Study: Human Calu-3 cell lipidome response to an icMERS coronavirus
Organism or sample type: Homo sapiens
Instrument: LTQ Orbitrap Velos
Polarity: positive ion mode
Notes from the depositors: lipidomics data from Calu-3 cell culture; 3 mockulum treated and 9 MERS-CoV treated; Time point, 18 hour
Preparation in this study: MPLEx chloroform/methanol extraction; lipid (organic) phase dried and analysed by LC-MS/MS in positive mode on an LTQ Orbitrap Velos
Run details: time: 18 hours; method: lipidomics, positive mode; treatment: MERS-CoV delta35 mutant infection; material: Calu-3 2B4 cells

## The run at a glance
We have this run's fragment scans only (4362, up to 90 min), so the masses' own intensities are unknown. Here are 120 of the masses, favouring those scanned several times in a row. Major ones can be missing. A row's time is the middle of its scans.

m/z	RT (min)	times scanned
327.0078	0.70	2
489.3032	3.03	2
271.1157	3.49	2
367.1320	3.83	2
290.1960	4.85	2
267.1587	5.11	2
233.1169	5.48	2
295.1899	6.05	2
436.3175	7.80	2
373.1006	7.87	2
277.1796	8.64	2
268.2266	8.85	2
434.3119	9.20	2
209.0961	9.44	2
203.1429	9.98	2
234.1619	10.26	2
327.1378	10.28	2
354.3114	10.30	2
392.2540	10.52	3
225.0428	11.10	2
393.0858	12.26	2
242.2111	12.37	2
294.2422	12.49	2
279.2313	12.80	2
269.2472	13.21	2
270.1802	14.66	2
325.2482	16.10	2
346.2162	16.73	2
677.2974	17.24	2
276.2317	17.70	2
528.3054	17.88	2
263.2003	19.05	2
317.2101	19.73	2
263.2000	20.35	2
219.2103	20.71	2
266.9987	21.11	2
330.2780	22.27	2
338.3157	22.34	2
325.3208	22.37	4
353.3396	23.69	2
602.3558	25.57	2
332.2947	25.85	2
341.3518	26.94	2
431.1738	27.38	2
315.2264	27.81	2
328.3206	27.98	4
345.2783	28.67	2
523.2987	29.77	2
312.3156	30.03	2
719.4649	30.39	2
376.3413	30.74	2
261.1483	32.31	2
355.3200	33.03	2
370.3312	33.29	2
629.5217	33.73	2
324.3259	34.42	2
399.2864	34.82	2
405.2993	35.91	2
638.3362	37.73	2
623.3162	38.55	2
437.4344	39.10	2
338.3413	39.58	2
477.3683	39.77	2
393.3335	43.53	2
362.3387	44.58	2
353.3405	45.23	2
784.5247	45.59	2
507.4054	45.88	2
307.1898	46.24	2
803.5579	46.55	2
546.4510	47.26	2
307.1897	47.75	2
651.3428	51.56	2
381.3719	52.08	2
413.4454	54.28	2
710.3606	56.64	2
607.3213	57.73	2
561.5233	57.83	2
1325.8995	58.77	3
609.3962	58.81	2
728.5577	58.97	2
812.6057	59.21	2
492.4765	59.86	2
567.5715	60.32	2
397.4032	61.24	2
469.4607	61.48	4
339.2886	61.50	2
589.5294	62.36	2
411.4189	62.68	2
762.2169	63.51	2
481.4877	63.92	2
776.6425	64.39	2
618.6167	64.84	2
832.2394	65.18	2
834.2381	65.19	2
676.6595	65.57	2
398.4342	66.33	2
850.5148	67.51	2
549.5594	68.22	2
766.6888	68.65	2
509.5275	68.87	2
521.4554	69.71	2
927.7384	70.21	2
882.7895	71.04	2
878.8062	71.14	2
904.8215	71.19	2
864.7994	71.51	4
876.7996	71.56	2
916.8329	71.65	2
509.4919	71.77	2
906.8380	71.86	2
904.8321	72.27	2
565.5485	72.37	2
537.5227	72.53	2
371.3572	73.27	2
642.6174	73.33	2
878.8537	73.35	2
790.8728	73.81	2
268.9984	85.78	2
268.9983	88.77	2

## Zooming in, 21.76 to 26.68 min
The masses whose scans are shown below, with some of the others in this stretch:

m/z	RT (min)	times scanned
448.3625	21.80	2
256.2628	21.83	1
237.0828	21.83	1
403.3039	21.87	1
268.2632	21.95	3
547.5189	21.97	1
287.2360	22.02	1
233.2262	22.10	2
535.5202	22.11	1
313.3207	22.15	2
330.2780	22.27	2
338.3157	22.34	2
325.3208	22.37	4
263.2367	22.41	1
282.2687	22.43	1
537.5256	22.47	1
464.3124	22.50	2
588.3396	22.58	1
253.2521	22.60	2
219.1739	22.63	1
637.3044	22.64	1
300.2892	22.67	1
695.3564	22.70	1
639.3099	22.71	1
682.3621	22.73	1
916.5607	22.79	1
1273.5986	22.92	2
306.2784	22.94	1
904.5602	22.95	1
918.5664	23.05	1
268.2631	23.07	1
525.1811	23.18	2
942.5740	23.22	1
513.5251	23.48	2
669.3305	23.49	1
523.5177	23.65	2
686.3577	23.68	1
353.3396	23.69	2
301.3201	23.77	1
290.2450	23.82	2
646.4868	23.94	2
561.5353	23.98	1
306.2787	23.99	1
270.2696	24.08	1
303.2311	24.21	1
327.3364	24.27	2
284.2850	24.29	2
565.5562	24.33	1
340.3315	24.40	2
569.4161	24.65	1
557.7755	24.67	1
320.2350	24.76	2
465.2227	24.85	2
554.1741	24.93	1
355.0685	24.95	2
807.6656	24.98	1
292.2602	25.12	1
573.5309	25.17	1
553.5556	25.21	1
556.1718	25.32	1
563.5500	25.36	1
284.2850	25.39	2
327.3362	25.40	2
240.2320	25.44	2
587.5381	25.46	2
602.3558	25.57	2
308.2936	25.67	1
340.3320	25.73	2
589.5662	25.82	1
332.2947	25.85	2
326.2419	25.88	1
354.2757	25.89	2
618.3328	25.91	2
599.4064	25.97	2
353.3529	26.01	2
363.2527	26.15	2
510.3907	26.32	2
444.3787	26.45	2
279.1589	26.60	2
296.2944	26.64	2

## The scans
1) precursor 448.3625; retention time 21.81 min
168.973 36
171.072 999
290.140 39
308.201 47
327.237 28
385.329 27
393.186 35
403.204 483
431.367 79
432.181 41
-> Ion formula probably C24H50NO6+. This scan alone may not settle the call. Much of the strong signal is not assigned to this ion.

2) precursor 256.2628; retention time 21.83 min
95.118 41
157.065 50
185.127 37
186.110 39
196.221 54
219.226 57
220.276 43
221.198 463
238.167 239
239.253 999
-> Ion formula probably C16H34NO+. This scan alone may not settle the call. Much of the strong signal is not assigned to this ion.

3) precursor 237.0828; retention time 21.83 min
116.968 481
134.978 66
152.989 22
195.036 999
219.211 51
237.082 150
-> Reads as inorganic or metal-containing ion.

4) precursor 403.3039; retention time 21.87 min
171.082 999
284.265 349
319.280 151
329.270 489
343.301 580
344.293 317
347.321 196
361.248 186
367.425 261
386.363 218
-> Ion formula probably C22H43O6+. This scan alone may not settle the call. Much of the strong signal is not assigned to this ion.

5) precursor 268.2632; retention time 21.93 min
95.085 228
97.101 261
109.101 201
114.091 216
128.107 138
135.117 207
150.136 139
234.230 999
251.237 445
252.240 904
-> Composition C17H34NO+; not identified further. This scan alone may not settle the call.
Peak assignments: 251.237: C17H31O+ loss of NH3 | 135.117: C10H15+ | 128.107: C7H14NO+ | 114.091: C6H12NO+ | 109.101: C8H13+ | 97.101: C7H13+ | 95.085: C7H11+

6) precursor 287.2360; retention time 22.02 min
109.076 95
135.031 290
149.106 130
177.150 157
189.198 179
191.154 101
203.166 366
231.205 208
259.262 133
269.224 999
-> Composition C20H31O+; not identified further. This scan alone may not settle the call. Much of the strong signal is not assigned to this ion.

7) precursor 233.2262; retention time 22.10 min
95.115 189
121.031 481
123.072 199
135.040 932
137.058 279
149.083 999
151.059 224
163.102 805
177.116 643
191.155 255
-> Composition C17H29+; not identified further. This scan alone may not settle the call. Much of the strong signal is not assigned to this ion.

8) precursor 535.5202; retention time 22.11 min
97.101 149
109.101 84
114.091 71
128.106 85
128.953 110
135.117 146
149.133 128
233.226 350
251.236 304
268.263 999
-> Ion formula probably C34H67N2O2+.
Peak assignments: 268.263: C17H34NO+ | 251.236: C17H31O+ | 233.226: C17H29+ | 149.133: C11H17+ | 135.117: C10H15+ | 128.106: C7H14NO+ | 114.091: C6H12NO+ | 109.101: C8H13+ | 97.101: C7H13+

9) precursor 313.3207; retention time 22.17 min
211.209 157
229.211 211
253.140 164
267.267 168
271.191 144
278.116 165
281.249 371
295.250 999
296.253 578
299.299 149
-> Ion formula probably C19H41N2O+. Much of the strong signal is not assigned to this ion.

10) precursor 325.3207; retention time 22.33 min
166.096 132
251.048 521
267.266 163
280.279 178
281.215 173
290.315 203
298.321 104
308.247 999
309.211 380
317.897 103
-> Ion formula probably C20H41N2O+. This scan alone may not settle the call. Much of the strong signal is not assigned to this ion.

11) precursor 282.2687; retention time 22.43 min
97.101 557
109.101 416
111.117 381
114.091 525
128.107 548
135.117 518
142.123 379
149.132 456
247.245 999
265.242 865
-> Losses from the precursor: NH3 to 265.242.

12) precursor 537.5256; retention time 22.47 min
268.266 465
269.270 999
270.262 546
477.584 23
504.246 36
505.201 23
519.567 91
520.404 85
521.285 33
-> Ion formula probably C34H67N2O2+. What was isolated is the M+2 isotope of that ion.

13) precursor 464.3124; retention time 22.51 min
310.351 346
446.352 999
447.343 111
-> Composition C23H47NO6P+; not identified further. This scan alone may not settle the call. Much of the strong signal is not assigned to this ion.

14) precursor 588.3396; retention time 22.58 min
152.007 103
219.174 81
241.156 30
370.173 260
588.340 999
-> Likely CC(C)(C)c1cc(Cn2c(=O)[nH]c(=O)n(Cc3cc(C(C)(C)C)c(O)c(C(C)(C)C)c3)c2=O)cc(C(C)(C)C)c1O (C33H47N3O5, [M+Na]+). Class: Benzene and substituted derivatives.
Candidates for C33H47N3O5 [M+Na]+, with the chance of each: 75% CC(C)(C)c1cc(Cn2c(=O)[nH]c(=O)n(Cc3cc(C(C)(C)C)c(O)c(C(C)(C)C)c3)c2=O)cc(C(C)(C)C)c1O | 25% something else
Peak assignments: 588.340: C33H47N3NaO5+ precursor | 370.173: C18H25N3NaO4+ | 241.156: C15H22NaO+ | 219.174: C15H23O+ (*Cc1cc(C(C)(C)C)c(O)c(C(C)(C)C)c1) | 152.007: C3H3N3NaO3+

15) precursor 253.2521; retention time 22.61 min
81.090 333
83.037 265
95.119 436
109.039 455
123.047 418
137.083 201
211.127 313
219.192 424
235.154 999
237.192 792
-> Composition C17H33O+; not identified further. This scan alone may not settle the call. Much of the strong signal is not assigned to this ion.

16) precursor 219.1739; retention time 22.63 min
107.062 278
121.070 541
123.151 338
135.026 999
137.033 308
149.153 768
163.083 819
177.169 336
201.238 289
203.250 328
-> Ion formula probably C15H23O+. This scan alone may not settle the call. Much of the strong signal is not assigned to this ion.

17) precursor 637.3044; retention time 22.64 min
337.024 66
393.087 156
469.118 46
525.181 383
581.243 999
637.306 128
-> Ion formula probably C33H51O8P2+. This ion alone may not settle the call.
Peak assignments: 637.306: C33H51O8P2+ precursor | 581.243: C29H43O8P2+ loss of C4H8 | 525.181: C25H35O8P2+ | 469.118: C21H27O8P2+ | 393.087: C15H23O8P2+ | 337.024: C11H15O8P2+

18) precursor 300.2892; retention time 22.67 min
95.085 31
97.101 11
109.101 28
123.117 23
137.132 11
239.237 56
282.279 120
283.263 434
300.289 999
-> Likely Palmitoylethanolamide, CCCCCCCCCCCCCCCC(=O)NCCO or a close isomer (C18H37NO2, [M+H]+).
Peak assignments: 300.289: C18H38NO2+ precursor | 283.263: C18H35O2+ loss of NH3 | 282.279: C18H36NO+ loss of H2O | 239.237: C16H31O+ loss of C2H7NO | 123.117: C9H15+ | 109.101: C8H13+ | 95.085: C7H11+

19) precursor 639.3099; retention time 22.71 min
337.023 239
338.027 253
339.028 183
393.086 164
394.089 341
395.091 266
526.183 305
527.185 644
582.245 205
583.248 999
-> Losses from the precursor: C4H8 to 583.248.

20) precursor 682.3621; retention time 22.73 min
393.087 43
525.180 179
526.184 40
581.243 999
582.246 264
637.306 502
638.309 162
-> Candidate ion formulas, none certain: C31H56NO15+, score 0.26. Losses from the precursor: C2H7N to 637.306.

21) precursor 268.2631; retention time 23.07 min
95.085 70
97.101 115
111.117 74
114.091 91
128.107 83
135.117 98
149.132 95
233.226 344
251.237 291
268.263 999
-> Tentatively the lipid FA 17:1 amide (C17H33NO, [M+H]+).
Peak assignments: 268.263: C17H34NO+ precursor | 251.237: C17H31O+ loss of NH3 | 233.226: C17H29+ loss of H2O + NH3 | 135.117: C10H15+ | 128.107: C7H14NO+ | 114.091: C6H12NO+ | 111.117: C8H15+ | 97.101: C7H13+ | 95.085: C7H11+

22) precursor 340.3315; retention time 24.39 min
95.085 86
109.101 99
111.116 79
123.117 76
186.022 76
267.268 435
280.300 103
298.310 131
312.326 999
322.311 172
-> Candidate ion formulas, none certain: C20H42N3O+, score 0.73. The first would be C20H41N3O as [M+H]+. Assuming C20H42N3O+: assigned product ions: 298.310 C19H40NO+, 280.300 C19H38N+, 267.268 C18H35O+, 123.117 C9H15+, 111.116 C8H15+, 109.101 C8H13+, 95.085 C7H11+.

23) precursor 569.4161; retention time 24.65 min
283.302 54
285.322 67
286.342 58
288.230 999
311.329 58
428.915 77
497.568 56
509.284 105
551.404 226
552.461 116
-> Candidate ion formulas, none certain: C31H57N2O7+, score 0.74. The first would be C31H56N2O7 as [M+H]+.

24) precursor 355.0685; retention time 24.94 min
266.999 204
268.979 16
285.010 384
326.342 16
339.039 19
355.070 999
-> Reads as siloxane background ion.

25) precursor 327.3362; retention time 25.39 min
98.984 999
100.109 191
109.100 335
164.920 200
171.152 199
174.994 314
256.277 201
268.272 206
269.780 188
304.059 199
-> Composition C20H43N2O+; not identified further. This scan alone may not settle the call.

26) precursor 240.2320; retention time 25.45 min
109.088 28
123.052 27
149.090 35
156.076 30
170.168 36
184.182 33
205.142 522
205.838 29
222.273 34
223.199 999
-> Ion formula probably C15H30NO+. This scan alone may not settle the call. Much of the strong signal is not assigned to this ion.

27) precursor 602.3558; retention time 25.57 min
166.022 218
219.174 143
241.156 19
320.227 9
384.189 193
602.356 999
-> Likely Cn1c(=O)n(Cc2cc(C(C)(C)C)c(O)c(C(C)(C)C)c2)c(=O)n(Cc2cc(C(C)(C)C)c(O)c(C(C)(C)C)c2)c1=O (C34H49N3O5, [M+Na]+). Class: Benzene and substituted derivatives.
Candidates for C34H49N3O5 [M+Na]+, with the chance of each: 77% Cn1c(=O)n(Cc2cc(C(C)(C)C)c(O)c(C(C)(C)C)c2)c(=O)n(Cc2cc(C(C)(C)C)c(O)c(C(C)(C)C)c2)c1=O | 23% something else
Peak assignments: 602.356: C34H49N3NaO5+ precursor | 384.189: C19H27N3NaO4+ | 241.156: C15H22NaO+ | 219.174: C15H23O+ (*Cc1cc(C(C)(C)C)c(O)c(C(C)(C)C)c1) | 166.022: C4H5N3NaO3+

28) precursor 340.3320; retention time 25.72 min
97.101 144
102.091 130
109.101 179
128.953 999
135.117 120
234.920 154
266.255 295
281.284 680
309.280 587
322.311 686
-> Low-mass fragments fit 135.117 C10H15+, 109.101 C8H13+, 102.091 C5H12NO+, 97.101 C7H13+.

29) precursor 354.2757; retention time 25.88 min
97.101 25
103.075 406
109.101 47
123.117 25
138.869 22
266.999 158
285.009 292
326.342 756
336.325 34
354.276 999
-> Composition C22H37NNaO+; not identified further. This ion alone may not settle the call. Much of the strong signal is not assigned to this ion.

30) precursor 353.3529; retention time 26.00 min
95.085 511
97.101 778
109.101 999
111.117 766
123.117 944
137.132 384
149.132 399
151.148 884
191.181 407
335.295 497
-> Ion formula probably C22H45N2O+. This scan alone may not settle the call.
Peak assignments: 151.148: C11H19+ | 149.132: C11H17+ | 137.132: C10H17+ | 123.117: C9H15+ | 111.117: C8H15+ | 109.101: C8H13+ | 97.101: C7H13+ | 95.085: C7H11+

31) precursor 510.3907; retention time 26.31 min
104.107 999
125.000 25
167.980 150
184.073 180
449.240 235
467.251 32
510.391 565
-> Tentatively the lipid LPC O-18:0 (C26H56NO6P, [M+H]+).
Peak assignments: 510.391: C26H57NO6P+ precursor | 184.073: C5H15NO4P+ | 104.107: C5H14NO+

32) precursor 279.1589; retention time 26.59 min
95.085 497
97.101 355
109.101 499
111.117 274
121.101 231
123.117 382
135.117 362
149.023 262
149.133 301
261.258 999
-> Likely formula C16H22O4 ([M+H]+, ion C16H23O4+).
Candidates for C16H22O4 [M+H]+, with the chance of each: 11% Dibutyl phthalate, CCCCOC(=O)c1ccccc1C(=O)OCCCC | 3% Diisobutyl phthalate, CC(C)COC(=O)c1ccccc1C(=O)OCC(C)C | 86% something else
Peak assignments: 149.133: C11H17+ | 149.023: C8H5O3+ | 135.117: C10H15+ | 123.117: C9H15+ | 121.101: C9H13+ | 111.117: C8H15+ | 109.101: C8H13+ | 97.101: C7H13+ | 95.085: C7H11+

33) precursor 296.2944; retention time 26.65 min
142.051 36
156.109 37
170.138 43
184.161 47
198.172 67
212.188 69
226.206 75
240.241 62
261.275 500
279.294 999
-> Composition C19H38NO+; not identified further. This scan alone may not settle the call.

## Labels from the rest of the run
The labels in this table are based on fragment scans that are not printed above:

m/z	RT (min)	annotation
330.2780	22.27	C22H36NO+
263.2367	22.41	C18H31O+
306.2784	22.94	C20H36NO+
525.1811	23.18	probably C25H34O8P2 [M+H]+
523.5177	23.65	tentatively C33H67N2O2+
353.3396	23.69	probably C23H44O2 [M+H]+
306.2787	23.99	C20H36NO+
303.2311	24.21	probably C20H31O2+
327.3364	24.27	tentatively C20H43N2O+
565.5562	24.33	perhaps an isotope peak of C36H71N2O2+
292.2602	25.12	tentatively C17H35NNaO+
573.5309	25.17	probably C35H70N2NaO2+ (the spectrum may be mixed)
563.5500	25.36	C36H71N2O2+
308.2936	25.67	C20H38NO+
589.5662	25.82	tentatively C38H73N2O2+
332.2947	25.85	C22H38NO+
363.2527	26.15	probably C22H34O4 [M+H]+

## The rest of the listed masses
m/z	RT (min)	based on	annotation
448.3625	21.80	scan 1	tentatively C24H50NO6+ (the spectrum may be mixed)
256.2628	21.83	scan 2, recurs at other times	tentatively C16H34NO+ (the spectrum may be mixed) (perhaps background, or a peak's tail)
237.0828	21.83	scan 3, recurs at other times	probably an inorganic or metal-containing ion (perhaps background, or a peak's tail)
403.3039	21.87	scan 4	tentatively C22H43O6+ (the spectrum may be mixed)
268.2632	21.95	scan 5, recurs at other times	probably C17H34NO+ (perhaps background, or a peak's tail)
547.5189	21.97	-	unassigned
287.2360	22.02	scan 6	probably C20H31O+ (the spectrum may be mixed)
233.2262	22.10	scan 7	probably C17H29+ (the spectrum may be mixed)
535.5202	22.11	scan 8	tentatively C34H67N2O2+
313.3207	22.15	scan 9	tentatively C19H41N2O+ (the spectrum may be mixed)
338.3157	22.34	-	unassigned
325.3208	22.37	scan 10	tentatively C20H41N2O+ (the spectrum may be mixed)
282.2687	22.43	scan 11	unassigned
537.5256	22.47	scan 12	perhaps an isotope peak of C34H67N2O2+
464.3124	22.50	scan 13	probably C23H47NO6P+ (the spectrum may be mixed)
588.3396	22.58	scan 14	likely CC(C)(C)c1cc(Cn2c(=O)[nH]c(=O)n(Cc3cc(C(C)(C)C)c(O)c(C(C)(C)C)c3)c2=O)cc(C(C)(C)C)c1O, C33H47N3O5 [M+Na]+, usually a lab contaminant
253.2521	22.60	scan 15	probably C17H33O+ (the spectrum may be mixed)
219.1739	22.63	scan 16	tentatively C15H23O+ (the spectrum may be mixed)
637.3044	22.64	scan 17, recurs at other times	tentatively C33H51O8P2+ (perhaps background, or a peak's tail)
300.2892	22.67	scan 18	likely Palmitoylethanolamide or an isomer, C18H37NO2 [M+H]+
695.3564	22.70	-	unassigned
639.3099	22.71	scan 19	unassigned
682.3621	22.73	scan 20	unassigned
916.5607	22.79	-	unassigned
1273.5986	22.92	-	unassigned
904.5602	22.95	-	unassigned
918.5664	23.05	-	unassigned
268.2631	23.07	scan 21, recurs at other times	tentatively FA 17:1 amide, C17H33NO [M+H]+, usually a lab contaminant (perhaps background, or a peak's tail)
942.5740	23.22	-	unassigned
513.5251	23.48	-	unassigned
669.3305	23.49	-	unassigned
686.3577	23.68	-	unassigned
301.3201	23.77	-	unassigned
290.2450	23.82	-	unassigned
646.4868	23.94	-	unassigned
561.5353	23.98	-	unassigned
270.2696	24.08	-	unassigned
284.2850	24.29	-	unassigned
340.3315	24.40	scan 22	unassigned
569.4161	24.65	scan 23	unassigned
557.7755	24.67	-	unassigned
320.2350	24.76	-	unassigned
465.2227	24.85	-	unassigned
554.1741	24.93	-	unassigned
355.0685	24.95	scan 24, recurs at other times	probably a siloxane background ion (perhaps background, or a peak's tail)
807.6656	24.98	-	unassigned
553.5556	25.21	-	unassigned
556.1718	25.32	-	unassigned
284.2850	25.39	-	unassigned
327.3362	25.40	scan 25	probably C20H43N2O+
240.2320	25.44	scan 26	tentatively C15H30NO+ (the spectrum may be mixed)
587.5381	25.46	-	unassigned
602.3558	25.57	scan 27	likely Cn1c(=O)n(Cc2cc(C(C)(C)C)c(O)c(C(C)(C)C)c2)c(=O)n(Cc2cc(C(C)(C)C)c(O)c(C(C)(C)C)c2)c1=O, C34H49N3O5 [M+Na]+, usually a lab contaminant
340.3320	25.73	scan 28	unassigned
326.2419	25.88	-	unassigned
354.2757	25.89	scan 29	probably C22H37NNaO+ (the spectrum may be mixed)
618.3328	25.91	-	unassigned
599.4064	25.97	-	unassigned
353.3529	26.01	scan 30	tentatively C22H45N2O+
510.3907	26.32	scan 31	tentatively LPC O-18:0, C26H56NO6P [M+H]+
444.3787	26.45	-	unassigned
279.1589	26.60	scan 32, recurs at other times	probably C16H22O4 [M+H]+ (perhaps background, or a peak's tail)
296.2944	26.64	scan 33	probably C19H38NO+